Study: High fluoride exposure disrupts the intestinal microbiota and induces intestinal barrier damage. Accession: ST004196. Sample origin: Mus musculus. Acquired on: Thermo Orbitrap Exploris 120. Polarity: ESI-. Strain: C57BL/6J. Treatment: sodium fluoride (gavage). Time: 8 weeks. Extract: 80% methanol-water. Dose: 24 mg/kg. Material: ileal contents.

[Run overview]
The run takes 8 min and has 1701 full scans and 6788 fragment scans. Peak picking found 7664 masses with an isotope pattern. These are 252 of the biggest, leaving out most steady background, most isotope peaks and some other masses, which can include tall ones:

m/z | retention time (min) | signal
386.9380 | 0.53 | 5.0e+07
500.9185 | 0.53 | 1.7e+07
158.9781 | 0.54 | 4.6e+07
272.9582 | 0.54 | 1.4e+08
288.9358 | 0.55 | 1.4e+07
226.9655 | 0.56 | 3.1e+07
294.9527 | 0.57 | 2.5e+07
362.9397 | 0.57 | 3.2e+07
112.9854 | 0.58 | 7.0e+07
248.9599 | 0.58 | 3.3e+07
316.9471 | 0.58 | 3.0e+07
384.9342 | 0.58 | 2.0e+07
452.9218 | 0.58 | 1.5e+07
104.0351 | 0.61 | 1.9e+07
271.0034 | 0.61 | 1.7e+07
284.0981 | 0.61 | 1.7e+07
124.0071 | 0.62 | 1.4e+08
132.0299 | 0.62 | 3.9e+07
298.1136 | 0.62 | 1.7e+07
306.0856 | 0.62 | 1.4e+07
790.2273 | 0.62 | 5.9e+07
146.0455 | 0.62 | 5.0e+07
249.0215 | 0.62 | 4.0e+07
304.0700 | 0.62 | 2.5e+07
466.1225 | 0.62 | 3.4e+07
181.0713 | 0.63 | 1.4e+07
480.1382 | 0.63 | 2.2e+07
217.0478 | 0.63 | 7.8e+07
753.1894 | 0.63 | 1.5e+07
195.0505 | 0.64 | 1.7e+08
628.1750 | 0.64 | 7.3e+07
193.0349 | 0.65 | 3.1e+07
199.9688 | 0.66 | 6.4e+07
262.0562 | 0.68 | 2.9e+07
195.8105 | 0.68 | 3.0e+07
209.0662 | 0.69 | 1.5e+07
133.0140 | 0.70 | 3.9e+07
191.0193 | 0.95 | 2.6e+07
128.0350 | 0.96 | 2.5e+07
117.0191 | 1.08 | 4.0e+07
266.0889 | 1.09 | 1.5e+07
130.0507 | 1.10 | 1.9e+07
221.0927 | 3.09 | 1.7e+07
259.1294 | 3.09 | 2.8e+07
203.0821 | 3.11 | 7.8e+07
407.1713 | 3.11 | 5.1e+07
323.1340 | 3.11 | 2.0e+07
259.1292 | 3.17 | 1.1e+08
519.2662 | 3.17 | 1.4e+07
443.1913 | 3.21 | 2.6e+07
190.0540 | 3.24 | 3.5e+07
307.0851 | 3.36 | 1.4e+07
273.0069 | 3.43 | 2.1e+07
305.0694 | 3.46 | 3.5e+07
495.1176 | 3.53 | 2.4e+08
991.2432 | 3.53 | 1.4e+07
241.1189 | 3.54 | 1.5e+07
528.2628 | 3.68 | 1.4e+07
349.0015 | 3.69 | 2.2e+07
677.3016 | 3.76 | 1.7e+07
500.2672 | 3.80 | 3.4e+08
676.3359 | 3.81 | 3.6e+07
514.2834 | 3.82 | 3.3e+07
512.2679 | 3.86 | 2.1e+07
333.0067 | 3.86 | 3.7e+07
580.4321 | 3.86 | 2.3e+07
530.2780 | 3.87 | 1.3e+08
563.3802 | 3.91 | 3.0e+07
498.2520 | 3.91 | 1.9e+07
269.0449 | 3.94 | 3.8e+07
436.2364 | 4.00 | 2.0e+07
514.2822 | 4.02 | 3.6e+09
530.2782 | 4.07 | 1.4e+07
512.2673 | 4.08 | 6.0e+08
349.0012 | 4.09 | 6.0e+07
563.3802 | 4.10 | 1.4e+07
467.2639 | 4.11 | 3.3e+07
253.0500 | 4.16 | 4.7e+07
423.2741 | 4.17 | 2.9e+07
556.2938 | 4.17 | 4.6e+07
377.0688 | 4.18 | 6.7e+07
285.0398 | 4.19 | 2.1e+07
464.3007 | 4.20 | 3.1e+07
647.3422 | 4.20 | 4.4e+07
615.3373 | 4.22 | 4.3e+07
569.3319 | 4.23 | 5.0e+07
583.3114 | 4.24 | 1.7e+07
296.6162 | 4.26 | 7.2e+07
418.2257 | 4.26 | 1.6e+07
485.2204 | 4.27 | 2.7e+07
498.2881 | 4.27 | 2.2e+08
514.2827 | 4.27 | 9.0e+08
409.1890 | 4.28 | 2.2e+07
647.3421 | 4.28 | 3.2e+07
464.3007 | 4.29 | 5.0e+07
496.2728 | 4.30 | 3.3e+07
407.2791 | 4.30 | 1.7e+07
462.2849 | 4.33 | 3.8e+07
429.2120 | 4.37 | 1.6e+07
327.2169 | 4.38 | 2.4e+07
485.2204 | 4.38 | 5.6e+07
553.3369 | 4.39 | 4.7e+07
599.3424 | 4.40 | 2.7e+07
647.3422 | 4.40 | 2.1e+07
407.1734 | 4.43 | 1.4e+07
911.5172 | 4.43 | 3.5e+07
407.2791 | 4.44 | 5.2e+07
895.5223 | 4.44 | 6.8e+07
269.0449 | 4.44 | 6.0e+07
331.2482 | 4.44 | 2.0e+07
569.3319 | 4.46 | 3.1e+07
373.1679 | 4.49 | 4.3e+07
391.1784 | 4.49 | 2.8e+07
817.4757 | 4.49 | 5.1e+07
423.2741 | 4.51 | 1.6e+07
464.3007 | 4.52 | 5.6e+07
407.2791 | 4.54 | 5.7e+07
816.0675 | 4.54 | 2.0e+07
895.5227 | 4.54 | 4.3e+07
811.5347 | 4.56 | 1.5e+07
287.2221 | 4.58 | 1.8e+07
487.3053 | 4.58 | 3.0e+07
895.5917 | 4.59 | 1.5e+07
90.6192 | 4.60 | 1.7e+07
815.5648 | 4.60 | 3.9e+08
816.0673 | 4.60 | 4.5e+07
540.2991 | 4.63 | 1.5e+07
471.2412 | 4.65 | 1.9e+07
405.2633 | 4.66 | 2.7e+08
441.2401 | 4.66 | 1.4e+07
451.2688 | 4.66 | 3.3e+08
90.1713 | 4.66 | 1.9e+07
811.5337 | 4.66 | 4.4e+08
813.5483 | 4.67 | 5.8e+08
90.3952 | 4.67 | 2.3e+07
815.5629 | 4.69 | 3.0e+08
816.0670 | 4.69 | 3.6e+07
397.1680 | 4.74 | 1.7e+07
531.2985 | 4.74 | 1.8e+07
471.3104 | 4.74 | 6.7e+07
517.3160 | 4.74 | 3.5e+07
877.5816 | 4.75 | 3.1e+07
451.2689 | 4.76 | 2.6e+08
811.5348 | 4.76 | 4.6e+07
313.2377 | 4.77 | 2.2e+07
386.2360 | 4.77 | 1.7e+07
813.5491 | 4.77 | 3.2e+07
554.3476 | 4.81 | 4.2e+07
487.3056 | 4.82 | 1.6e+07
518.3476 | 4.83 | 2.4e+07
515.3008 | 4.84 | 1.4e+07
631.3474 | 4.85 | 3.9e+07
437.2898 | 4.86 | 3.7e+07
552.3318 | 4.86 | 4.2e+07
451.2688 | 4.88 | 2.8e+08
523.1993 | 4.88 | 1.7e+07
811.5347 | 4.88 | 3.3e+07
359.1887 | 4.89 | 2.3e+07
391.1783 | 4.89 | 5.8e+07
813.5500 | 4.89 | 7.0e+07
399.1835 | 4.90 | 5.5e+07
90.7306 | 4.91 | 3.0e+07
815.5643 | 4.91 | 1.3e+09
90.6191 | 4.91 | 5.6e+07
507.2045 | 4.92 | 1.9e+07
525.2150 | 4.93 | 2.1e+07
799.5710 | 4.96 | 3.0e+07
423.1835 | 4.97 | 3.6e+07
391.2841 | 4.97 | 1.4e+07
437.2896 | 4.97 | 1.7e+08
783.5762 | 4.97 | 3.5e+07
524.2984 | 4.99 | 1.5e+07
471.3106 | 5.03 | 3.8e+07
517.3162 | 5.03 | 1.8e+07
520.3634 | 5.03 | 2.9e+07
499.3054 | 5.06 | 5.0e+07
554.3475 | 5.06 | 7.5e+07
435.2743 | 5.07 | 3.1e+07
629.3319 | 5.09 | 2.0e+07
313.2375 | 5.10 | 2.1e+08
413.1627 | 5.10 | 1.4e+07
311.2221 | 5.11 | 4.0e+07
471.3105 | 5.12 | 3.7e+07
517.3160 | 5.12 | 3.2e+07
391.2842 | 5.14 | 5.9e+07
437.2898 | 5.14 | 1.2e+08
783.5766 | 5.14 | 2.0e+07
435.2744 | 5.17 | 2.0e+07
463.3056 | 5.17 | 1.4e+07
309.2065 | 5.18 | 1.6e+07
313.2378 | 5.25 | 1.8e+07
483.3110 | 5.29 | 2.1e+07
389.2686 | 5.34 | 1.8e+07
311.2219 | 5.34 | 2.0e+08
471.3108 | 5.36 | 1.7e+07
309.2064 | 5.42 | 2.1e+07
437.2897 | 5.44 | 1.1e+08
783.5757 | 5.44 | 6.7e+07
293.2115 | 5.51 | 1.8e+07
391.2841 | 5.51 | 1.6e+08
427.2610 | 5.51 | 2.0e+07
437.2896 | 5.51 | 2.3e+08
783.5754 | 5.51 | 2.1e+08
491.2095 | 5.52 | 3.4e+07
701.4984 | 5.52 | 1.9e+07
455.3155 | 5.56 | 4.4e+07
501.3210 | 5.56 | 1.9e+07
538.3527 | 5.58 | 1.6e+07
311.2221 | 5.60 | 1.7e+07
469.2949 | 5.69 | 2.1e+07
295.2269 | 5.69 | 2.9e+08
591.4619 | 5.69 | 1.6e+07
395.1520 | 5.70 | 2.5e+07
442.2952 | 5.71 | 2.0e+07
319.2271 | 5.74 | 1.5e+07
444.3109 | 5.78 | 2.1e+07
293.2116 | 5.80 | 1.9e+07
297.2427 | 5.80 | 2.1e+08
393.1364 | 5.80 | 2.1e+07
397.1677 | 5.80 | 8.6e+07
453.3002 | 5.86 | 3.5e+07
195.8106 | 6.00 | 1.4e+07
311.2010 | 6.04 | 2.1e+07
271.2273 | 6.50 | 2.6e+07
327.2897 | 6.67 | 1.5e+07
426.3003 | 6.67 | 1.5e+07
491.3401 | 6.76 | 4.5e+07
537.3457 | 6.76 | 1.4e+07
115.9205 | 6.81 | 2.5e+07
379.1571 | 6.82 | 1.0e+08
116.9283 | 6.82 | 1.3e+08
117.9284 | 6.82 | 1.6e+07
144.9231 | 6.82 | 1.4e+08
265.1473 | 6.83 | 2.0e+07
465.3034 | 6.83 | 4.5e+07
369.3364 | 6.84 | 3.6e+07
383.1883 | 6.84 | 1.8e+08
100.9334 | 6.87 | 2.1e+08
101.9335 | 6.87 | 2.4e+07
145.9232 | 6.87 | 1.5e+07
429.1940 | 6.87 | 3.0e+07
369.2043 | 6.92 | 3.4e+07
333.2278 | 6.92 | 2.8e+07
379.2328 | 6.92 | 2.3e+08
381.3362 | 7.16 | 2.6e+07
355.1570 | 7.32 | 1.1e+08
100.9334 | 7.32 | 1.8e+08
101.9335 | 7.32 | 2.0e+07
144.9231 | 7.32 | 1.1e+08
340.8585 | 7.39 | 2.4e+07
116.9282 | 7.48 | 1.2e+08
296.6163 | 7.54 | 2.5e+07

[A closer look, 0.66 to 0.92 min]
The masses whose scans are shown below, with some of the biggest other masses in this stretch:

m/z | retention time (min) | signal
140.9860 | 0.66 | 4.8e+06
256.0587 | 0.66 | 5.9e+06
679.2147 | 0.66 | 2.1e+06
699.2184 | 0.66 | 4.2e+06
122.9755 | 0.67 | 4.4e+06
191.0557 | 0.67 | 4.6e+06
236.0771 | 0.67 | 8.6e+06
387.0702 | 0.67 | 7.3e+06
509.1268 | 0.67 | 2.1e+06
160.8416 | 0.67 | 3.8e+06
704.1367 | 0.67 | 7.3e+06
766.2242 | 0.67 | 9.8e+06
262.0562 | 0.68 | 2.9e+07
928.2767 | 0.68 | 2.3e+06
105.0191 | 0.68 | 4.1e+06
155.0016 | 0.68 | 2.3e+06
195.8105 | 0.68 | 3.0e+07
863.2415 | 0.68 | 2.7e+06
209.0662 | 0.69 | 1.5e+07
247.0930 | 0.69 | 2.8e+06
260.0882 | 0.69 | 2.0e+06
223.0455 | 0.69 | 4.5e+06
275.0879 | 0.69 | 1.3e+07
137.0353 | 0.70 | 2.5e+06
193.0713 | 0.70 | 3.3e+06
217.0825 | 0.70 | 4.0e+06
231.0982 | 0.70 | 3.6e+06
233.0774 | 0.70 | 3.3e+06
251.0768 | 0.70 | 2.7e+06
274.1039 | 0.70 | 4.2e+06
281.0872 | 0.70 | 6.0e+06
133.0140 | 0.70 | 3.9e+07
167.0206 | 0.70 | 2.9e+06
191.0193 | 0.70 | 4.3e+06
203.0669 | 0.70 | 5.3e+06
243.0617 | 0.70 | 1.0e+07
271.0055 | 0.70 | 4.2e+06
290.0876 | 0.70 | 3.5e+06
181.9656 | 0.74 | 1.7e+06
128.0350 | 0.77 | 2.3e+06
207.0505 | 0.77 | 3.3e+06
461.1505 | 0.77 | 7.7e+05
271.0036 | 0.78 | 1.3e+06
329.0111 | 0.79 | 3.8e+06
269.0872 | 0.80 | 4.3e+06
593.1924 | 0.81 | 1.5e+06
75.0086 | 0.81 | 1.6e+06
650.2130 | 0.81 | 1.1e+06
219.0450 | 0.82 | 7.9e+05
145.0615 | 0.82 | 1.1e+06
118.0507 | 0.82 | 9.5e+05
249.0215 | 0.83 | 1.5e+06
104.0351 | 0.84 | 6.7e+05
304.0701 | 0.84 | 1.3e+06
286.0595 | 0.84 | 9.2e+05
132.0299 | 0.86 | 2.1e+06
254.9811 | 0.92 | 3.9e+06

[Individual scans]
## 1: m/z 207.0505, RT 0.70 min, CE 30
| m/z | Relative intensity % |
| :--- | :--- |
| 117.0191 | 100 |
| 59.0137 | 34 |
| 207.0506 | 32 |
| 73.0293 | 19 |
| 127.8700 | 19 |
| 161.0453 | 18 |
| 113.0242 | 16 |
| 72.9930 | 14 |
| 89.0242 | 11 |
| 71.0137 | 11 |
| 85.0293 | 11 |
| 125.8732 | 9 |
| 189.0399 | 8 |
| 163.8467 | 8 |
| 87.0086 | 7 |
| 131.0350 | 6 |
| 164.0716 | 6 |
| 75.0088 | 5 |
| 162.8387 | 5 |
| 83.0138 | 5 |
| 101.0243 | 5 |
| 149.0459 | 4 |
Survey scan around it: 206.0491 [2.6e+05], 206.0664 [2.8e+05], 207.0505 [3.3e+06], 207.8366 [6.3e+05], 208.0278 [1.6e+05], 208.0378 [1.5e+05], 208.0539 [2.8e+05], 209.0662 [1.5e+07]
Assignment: The ion is C7H11O7-. Estimated probability 1.00.
Peaks:
- 59.0137 = C2H3O2-
- 71.0137 = C3H3O2-
- 72.9930 = C2HO3-
- 73.0293 = C3H5O2-
- 75.0088 = C2H3O3-
- 83.0138 = C4H3O2-
- 85.0293 = C4H5O2-
- 87.0086 = C3H3O3-
- 89.0242 = C3H5O3-
- 101.0243 = C4H5O3-
- 113.0242 = C5H5O3- loss of C2H6O4
- 117.0191 = C4H5O4- loss of C3H6O3
- 131.0350 = C5H7O4- loss of C2H4O3
- 149.0459 = C5H9O5- loss of C2H2O2
- 161.0453 = C6H9O5- loss of CH2O2
- 189.0399 = C7H9O6- loss of H2O
- 207.0506 = precursor

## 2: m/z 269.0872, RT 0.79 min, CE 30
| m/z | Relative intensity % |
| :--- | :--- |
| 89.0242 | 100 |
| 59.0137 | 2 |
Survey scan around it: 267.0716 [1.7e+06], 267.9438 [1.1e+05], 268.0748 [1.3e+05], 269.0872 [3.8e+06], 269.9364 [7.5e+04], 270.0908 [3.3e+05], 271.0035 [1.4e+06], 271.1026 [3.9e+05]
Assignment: The ion is C9H17O9-. Estimated probability 0.99.
Peaks:
- 89.0242 = C3H5O3-

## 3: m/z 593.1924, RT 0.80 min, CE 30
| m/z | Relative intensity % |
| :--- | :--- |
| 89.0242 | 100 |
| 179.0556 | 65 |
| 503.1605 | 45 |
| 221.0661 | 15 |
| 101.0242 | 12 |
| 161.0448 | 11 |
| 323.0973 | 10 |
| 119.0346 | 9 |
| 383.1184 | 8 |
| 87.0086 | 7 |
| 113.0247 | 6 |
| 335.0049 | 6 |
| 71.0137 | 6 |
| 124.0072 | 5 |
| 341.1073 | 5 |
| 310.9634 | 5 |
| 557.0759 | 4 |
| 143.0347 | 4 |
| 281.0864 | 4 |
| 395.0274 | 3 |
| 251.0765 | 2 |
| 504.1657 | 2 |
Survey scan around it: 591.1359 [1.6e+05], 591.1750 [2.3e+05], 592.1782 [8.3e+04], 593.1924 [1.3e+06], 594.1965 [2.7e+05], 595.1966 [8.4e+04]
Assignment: The ion is C21H37O19-. Estimated probability 0.99.
Peaks:
- 71.0137 = C3H3O2-
- 87.0086 = C3H3O3-
- 89.0242 = C3H5O3-
- 101.0242 = C4H5O3-
- 113.0247 = C5H5O3-
- 119.0346 = C4H7O4-
- 161.0448 = C6H9O5-
- 179.0556 = C6H11O6-
- 221.0661 = C8H13O7-
- 323.0973 = C12H19O10-
- 341.1073 = C12H21O11-
- 383.1184 = C14H23O12-
- 503.1605 = C18H31O16- loss of C3H6O3

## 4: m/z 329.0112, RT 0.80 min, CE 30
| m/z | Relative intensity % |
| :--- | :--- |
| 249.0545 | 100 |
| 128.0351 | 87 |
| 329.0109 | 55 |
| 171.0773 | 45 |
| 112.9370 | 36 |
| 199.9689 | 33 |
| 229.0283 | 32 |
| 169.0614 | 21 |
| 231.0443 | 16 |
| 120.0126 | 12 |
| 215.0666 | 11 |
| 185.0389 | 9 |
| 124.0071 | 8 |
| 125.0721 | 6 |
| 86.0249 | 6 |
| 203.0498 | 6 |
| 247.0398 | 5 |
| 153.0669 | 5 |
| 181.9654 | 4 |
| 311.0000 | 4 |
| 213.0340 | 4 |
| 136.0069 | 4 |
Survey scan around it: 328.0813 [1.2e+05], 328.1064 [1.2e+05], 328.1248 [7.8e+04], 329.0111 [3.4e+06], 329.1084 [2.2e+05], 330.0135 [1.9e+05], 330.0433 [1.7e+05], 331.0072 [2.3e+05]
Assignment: Ion C8H13N2O8S2-, likely [M-H]- of C8H14N2O8S2; structure open. Estimated probability 1.00. Likely class: Carboxylic acids and derivatives.
Possible structures for C8H14N2O8S2 [M-H]- (probability):
- NC(CCC(=O)NC(CSS(=O)(=O)O)C(=O)O)C(=O)O (in silico): 0.22
- NC(CSS(=O)(=O)O)C(=O)NC(CCC(=O)O)C(=O)O: 0.03
- something else: 0.75
Peaks:
- 86.0249 = C3H4NO2-
- 112.9370 = HO3S2-
- 120.0126 = C3H6NO2S-
- 124.0071 = C2H6NO3S-
- 125.0721 = C6H9N2O-
- 128.0351 = C5H6NO3-
- 153.0669 = C7H9N2O2-
- 169.0614 = C7H9N2O3-
- 171.0773 = C7H11N2O3-
- 185.0389 = C7H9N2O2S-
- 199.9689 = C3H6NO5S2-
- 203.0498 = C7H11N2O3S-
- 215.0666 = C8H11N2O5-
- 229.0283 = C8H9N2O4S-
- 231.0443 = C8H11N2O4S- loss of H2O4S
- 247.0398 = C8H11N2O5S- loss of H2O3S
- 249.0545 = C8H13N2O5S- loss of SO3
- 329.0109 = precursor

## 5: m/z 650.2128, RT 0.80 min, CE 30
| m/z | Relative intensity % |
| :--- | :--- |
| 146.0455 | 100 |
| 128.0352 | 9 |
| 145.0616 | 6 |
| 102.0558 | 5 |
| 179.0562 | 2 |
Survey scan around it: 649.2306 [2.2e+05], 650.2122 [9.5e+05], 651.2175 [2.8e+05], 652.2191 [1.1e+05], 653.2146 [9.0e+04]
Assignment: Small ions: 146.0455 C5H8NO4-, 145.0616 C5H9N2O3-, 128.0352 C5H6NO3-, 102.0558 C4H8NO2-.

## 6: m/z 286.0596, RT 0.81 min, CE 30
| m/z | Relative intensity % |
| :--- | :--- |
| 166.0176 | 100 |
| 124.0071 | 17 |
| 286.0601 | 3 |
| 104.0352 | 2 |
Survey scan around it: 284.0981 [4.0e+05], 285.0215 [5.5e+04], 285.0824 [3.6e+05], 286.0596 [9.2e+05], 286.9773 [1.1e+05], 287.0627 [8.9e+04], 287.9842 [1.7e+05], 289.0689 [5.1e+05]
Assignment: Ion C8H16NO8S-, likely [M-H]- of C8H17NO8S; structure open. Estimated probability 0.74.
Possible structures for C8H17NO8S [M-H]- (probability):
- O=S(=O)(O)CCNC1OC(CO)C(O)C(O)C1O: 0.11
- O=CC(NCCS(=O)(=O)O)C(O)C(O)C(O)CO (in silico): 0.06
- O=C(CNCCS(=O)(=O)O)C(O)C(O)C(O)CO: 0.04
- something else: 0.79
Peaks:
- 124.0071 = C2H6NO3S-
- 166.0176 = C4H8NO4S-
- 286.0601 = precursor

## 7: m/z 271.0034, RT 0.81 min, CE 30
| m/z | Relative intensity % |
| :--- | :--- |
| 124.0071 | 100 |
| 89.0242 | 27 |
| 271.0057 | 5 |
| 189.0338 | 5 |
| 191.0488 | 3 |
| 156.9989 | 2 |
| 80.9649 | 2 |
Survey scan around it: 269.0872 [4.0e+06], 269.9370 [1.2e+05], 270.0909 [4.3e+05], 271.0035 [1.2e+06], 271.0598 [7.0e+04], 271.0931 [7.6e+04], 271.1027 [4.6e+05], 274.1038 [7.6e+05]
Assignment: Ion formula probably C4H12N2NaO6S2-. Another ion of the same compound would help confirm this. Estimated probability 0.87.
Peaks:
- 89.0242 = C3H5O3-
- 124.0071 = C2H6NO3S-
- 271.0057 = precursor

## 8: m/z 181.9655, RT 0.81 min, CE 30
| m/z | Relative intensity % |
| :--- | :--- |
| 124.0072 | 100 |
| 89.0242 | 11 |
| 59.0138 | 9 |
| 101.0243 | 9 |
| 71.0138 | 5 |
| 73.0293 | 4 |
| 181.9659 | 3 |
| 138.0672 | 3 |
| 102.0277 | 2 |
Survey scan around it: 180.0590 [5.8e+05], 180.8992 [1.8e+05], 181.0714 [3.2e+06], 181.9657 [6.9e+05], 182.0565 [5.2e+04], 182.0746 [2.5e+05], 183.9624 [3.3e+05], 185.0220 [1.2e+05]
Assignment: Unassigned.

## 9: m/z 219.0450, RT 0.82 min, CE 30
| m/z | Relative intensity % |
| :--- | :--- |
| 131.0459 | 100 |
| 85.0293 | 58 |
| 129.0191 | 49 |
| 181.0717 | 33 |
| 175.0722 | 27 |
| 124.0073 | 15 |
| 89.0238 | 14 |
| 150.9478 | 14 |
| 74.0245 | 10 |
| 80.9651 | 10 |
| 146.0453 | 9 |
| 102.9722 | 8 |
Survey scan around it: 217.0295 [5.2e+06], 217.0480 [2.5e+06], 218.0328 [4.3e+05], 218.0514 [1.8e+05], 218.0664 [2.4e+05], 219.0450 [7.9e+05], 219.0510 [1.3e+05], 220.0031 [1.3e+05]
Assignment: Small ions: 146.0453 C5H8NO4-, 129.0191 C5H5O4-, 89.0238 C3H5O3-, 85.0293 C4H5O2-, 74.0245 C2H4NO2-.

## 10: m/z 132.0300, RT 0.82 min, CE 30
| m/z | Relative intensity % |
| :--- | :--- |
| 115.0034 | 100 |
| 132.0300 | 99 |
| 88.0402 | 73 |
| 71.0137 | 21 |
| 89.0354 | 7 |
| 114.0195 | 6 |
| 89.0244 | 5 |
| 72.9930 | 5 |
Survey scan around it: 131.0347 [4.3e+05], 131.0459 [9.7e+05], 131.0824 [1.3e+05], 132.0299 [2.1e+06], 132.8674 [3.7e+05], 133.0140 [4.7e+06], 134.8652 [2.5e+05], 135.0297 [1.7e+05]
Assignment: Likely Aspartic acid, NC(CC(=O)O)C(=O)O or a close isomer (C4H7NO4, [M-H]-). Estimated probability 0.86. Likely class: Carboxylic acids and derivatives.
Possible structures for C4H7NO4 [M-H]- (probability):
- Aspartic acid, NC(CC(=O)O)C(=O)O: 0.48
- something else: 0.52
Peaks:
- 71.0137 = C3H3O2- loss of CH3NO2
- 72.9930 = C2HO3- loss of C2H5NO
- 88.0402 = C3H6NO2- loss of CO2
- 89.0244 = C3H5O3- loss of HNCO
- 114.0195 = C4H4NO3- loss of H2O
- 115.0034 = C4H3O4- loss of NH3
- 132.0300 = precursor

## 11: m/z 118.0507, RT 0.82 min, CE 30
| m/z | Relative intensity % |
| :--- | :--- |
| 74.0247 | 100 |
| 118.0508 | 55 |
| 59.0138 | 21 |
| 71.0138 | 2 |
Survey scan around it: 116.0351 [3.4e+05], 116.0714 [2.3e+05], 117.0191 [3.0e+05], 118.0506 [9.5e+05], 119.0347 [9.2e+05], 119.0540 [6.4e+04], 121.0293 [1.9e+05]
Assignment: [M-H]- of C4H9NO3; best candidate, uncertain: threonine, CC(O)C(N)C(=O)O. Estimated probability 0.70. Likely class: Carboxylic acids and derivatives.
Possible structures for C4H9NO3 [M-H]- (probability):
- threonine, CC(O)C(N)C(=O)O: 0.70
- something else: 0.30
Peaks:
- 59.0138 = C2H3O2- loss of C2H5NO
- 74.0247 = C2H4NO2- loss of C2H4O
- 118.0508 = precursor

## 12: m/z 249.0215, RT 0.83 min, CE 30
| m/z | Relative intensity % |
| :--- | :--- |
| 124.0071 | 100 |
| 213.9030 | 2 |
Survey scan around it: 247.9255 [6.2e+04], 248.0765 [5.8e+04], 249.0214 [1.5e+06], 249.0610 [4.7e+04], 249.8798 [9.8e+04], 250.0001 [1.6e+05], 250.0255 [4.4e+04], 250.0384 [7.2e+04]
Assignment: Ion formula probably C4H13N2O6S2-. Estimated probability 0.89.
Peaks:
- 124.0071 = C2H6NO3S-

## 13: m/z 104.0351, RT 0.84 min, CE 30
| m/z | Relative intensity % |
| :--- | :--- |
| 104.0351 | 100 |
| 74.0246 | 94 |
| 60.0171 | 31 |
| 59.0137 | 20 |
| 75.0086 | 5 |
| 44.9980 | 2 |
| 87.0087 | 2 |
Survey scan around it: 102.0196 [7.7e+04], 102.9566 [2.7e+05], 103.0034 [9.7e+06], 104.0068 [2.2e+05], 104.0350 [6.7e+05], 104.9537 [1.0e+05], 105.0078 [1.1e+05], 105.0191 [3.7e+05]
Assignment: [M-H]- of C3H7NO3; best candidate, uncertain: SERINE, NC(CO)C(=O)O. Estimated probability 0.64. Likely class: Carboxylic acids and derivatives.
Possible structures for C3H7NO3 [M-H]- (probability):
- SERINE, NC(CO)C(=O)O: 0.64
- 2,3-dihydroxypropanamide, NC(=O)C(O)CO: 0.08
- something else: 0.28
Peaks:
- 59.0137 = C2H3O2- loss of CH3NO
- 74.0246 = C2H4NO2- loss of CH2O
- 75.0086 = C2H3O3- loss of CH3N
- 104.0351 = precursor

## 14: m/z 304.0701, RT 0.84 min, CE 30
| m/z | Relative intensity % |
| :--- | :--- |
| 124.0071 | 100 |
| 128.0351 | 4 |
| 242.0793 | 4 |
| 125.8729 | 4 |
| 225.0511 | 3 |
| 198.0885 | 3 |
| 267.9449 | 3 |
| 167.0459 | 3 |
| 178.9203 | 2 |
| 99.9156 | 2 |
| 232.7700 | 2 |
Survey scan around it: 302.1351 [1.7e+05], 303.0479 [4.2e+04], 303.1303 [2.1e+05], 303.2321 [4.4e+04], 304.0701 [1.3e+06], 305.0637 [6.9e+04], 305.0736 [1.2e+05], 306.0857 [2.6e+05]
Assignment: Ion formula probably C8H18NO9S-. Another ion of the same compound would help confirm this. Estimated probability 0.70.
Peaks:
- 124.0071 = C2H6NO3S-
- 128.0351 = C5H6NO3-

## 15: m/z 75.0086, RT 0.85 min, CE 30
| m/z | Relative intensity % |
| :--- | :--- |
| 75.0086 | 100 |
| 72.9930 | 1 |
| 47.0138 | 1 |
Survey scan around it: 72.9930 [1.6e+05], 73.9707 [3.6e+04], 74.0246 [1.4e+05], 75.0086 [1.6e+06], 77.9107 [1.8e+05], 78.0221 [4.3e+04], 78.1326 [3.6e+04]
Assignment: Ion formula probably C2H3O3-. May be an in-source fragment.

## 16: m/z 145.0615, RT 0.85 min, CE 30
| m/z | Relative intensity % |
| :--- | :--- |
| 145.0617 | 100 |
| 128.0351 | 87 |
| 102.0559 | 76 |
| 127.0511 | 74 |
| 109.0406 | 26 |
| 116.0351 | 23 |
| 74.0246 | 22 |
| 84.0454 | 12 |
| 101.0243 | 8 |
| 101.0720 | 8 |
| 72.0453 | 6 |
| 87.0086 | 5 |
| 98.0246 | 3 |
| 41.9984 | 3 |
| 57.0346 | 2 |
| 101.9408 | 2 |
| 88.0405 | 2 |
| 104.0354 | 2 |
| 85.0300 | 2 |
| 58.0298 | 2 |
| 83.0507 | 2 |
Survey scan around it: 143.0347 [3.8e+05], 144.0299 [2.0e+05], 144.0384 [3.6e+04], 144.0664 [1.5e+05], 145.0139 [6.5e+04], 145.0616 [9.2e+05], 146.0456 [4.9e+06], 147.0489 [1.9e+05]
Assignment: [M-H]- of C5H10N2O3; best candidate, uncertain: Glutamine, NC(=O)CCC(N)C(=O)O. Estimated probability 0.58. Likely class: Carboxylic acids and derivatives.
Possible structures for C5H10N2O3 [M-H]- (probability):
- Glutamine, NC(=O)CCC(N)C(=O)O: 0.58
- something else: 0.42
Peaks:
- 72.0453 = C3H6NO- loss of C2H3NO2
- 74.0246 = C2H4NO2- loss of C3H5NO
- 84.0454 = C4H6NO- loss of CH3NO2
- 87.0086 = C3H3O3- loss of C2H6N2
- 101.0243 = C4H5O3- loss of CH4N2
- 101.0720 = C4H9N2O- loss of CO2
- 102.0559 = C4H8NO2- loss of HNCO
- 109.0406 = C5H5N2O- loss of 2 H2O
- 116.0351 = C4H6NO3- loss of CH3N
- 127.0511 = C5H7N2O2- loss of H2O
- 128.0351 = C5H6NO3- loss of NH3
- 145.0617 = precursor

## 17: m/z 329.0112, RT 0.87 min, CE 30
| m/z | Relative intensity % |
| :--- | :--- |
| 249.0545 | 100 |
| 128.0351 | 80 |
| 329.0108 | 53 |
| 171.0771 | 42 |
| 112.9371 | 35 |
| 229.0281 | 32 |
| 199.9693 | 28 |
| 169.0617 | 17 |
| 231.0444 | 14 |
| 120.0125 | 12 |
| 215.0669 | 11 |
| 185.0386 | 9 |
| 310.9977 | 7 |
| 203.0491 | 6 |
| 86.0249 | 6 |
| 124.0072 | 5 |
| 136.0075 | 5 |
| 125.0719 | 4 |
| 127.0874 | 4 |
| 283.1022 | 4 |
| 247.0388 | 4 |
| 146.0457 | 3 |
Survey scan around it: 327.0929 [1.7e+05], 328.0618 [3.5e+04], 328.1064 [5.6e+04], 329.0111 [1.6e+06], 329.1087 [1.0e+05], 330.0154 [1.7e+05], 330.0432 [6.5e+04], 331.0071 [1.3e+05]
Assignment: Ion C8H13N2O8S2-, likely [M-H]- of C8H14N2O8S2; structure open. Estimated probability 1.00. Likely class: Carboxylic acids and derivatives.
Possible structures for C8H14N2O8S2 [M-H]- (probability):
- NC(CCC(=O)NC(CSS(=O)(=O)O)C(=O)O)C(=O)O (in silico): 0.22
- NC(CSS(=O)(=O)O)C(=O)NC(CCC(=O)O)C(=O)O: 0.03
- something else: 0.75
Peaks:
- 86.0249 = C3H4NO2-
- 112.9371 = HO3S2-
- 120.0125 = C3H6NO2S-
- 124.0072 = C2H6NO3S-
- 125.0719 = C6H9N2O-
- 128.0351 = C5H6NO3-
- 136.0075 = C3H6NO3S-
- 169.0617 = C7H9N2O3-
- 171.0771 = C7H11N2O3-
- 185.0386 = C7H9N2O2S-
- 199.9693 = C3H6NO5S2-
- 203.0491 = C7H11N2O3S-
- 215.0669 = C8H11N2O5-
- 229.0281 = C8H9N2O4S-
- 231.0444 = C8H11N2O4S- loss of H2O4S
- 249.0545 = C8H13N2O5S- loss of SO3
- 329.0108 = precursor

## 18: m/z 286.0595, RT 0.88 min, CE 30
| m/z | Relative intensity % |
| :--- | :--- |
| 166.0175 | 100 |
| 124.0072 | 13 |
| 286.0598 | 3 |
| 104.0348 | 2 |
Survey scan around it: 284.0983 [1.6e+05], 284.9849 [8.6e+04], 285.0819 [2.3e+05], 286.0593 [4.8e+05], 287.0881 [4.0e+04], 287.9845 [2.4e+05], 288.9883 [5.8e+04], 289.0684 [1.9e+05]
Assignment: Ion C8H16NO8S-, likely [M-H]- of C8H17NO8S; structure open. Estimated probability 0.74.
Possible structures for C8H17NO8S [M-H]- (probability):
- O=S(=O)(O)CCNC1OC(CO)C(O)C(O)C1O: 0.11
- O=CC(NCCS(=O)(=O)O)C(O)C(O)C(O)CO (in silico): 0.06
- O=C(CNCCS(=O)(=O)O)C(O)C(O)C(O)CO: 0.04
- something else: 0.79
Peaks:
- 124.0072 = C2H6NO3S-
- 166.0175 = C4H8NO4S-
- 286.0598 = precursor

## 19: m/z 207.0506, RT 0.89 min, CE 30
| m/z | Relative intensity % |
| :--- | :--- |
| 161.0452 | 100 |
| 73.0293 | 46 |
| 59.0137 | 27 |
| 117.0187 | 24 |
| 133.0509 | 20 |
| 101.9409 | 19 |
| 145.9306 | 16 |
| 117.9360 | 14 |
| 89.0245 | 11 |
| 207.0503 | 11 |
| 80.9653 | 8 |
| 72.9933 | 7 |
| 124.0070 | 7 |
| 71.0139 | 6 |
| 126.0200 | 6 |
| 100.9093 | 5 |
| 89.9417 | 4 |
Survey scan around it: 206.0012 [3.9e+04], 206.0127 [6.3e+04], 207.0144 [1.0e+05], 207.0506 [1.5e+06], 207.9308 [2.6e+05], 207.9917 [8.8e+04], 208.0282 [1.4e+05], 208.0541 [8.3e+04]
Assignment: The ion is C7H11O7-. Estimated probability 1.00.
Peaks:
- 59.0137 = C2H3O2-
- 71.0139 = C3H3O2-
- 72.9933 = C2HO3-
- 73.0293 = C3H5O2-
- 89.0245 = C3H5O3-
- 117.0187 = C4H5O4- loss of C3H6O3
- 133.0509 = C5H9O4- loss of C2H2O3
- 161.0452 = C6H9O5- loss of CH2O2
- 207.0503 = precursor

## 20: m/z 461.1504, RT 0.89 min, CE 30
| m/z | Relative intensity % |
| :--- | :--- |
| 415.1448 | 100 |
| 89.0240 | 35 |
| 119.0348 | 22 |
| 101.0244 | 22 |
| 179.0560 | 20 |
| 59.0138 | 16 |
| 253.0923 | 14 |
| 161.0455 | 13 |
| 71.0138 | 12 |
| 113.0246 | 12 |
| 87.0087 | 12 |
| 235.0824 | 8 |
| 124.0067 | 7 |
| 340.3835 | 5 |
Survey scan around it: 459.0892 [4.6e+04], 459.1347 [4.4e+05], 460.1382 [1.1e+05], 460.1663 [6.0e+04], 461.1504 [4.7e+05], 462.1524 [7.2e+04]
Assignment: The ion is C16H29O15-. Estimated probability 0.99. Likely class: Glycerolipids.
Peaks:
- 59.0138 = C2H3O2-
- 71.0138 = C3H3O2-
- 87.0087 = C3H3O3-
- 89.0240 = C3H5O3-
- 101.0244 = C4H5O3-
- 113.0246 = C5H5O3-
- 119.0348 = C4H7O4-
- 161.0455 = C6H9O5-
- 179.0560 = C6H11O6-
- 235.0824 = C9H15O7-
- 253.0923 = C9H17O8-
- 415.1448 = C15H27O13- loss of CH2O2

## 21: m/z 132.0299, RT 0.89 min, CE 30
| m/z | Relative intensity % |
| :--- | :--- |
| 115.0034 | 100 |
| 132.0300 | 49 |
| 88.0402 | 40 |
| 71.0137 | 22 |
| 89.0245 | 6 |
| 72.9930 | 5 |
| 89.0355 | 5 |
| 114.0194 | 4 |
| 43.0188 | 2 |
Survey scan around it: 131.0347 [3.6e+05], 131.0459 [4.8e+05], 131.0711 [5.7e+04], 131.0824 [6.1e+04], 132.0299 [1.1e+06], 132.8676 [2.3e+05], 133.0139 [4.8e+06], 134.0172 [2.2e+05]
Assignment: Likely Aspartic acid, NC(CC(=O)O)C(=O)O or a close isomer (C4H7NO4, [M-H]-). Estimated probability 0.86. Likely class: Carboxylic acids and derivatives.
Possible structures for C4H7NO4 [M-H]- (probability):
- Aspartic acid, NC(CC(=O)O)C(=O)O: 0.48
- something else: 0.52
Peaks:
- 71.0137 = C3H3O2- loss of CH3NO2
- 72.9930 = C2HO3- loss of C2H5NO
- 88.0402 = C3H6NO2- loss of CO2
- 89.0245 = C3H5O3- loss of HNCO
- 114.0194 = C4H4NO3- loss of H2O
- 115.0034 = C4H3O4- loss of NH3
- 132.0300 = precursor

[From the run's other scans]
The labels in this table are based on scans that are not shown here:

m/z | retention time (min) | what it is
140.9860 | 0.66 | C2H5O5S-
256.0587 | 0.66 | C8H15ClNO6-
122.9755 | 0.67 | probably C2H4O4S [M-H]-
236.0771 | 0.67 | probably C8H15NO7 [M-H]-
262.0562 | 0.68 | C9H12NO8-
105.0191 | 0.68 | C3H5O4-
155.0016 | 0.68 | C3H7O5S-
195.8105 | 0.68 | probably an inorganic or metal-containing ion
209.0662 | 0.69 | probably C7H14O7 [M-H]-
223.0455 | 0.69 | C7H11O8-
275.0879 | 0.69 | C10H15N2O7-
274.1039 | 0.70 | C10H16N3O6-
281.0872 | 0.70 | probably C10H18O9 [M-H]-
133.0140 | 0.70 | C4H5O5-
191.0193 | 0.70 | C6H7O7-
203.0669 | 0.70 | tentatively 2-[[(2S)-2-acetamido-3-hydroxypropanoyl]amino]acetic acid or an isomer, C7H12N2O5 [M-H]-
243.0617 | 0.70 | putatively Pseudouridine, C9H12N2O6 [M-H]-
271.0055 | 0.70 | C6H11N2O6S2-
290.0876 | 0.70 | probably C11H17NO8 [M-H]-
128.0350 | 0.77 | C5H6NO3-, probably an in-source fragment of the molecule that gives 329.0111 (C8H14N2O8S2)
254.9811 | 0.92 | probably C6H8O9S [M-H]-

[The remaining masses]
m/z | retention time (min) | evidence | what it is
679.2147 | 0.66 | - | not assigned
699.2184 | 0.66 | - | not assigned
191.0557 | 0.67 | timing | probably [M-H-H2O]- of the molecule that gives 209.0662 (C7H14O7)
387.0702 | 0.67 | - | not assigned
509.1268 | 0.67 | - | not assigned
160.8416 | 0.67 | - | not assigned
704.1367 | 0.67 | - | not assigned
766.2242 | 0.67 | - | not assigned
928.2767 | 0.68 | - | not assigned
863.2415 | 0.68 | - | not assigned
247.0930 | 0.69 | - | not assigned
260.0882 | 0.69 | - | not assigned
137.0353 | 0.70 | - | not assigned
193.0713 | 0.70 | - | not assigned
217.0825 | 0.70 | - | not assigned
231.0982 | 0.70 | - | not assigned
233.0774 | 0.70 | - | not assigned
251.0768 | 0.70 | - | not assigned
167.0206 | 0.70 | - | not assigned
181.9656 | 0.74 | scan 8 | not assigned
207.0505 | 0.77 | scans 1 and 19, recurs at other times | C7H11O7- (perhaps background, or a peak's tail)
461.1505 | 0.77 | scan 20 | C16H29O15-
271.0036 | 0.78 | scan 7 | tentatively C4H12N2NaO6S2-
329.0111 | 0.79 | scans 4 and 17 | probably C8H14N2O8S2 [M-H]-
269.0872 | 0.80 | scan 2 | C9H17O9-
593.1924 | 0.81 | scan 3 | C21H37O19-
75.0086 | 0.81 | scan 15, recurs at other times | tentatively C2H3O3- (perhaps background, or a peak's tail)
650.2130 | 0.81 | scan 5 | not assigned
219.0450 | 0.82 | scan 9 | not assigned
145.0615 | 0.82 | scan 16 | tentatively Glutamine, C5H10N2O3 [M-H]-
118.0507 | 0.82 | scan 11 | tentatively threonine, C4H9NO3 [M-H]-
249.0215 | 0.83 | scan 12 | tentatively C4H13N2O6S2-
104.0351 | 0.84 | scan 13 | tentatively SERINE, C3H7NO3 [M-H]-
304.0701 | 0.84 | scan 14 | tentatively C8H18NO9S-
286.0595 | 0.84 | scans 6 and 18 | probably C8H17NO8S [M-H]-
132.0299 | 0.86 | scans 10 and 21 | likely Aspartic acid or an isomer, C4H7NO4 [M-H]-

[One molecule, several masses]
- At 0.69 min, 2 masses probably come from one molecule, C7H14O7: 209.0662 [M-H]- and 191.0557 [M-H-H2O]-.
- At 0.79 min, 2 masses probably come from one molecule, C8H14N2O8S2: 329.0111 [M-H]- and 128.0350 fragment.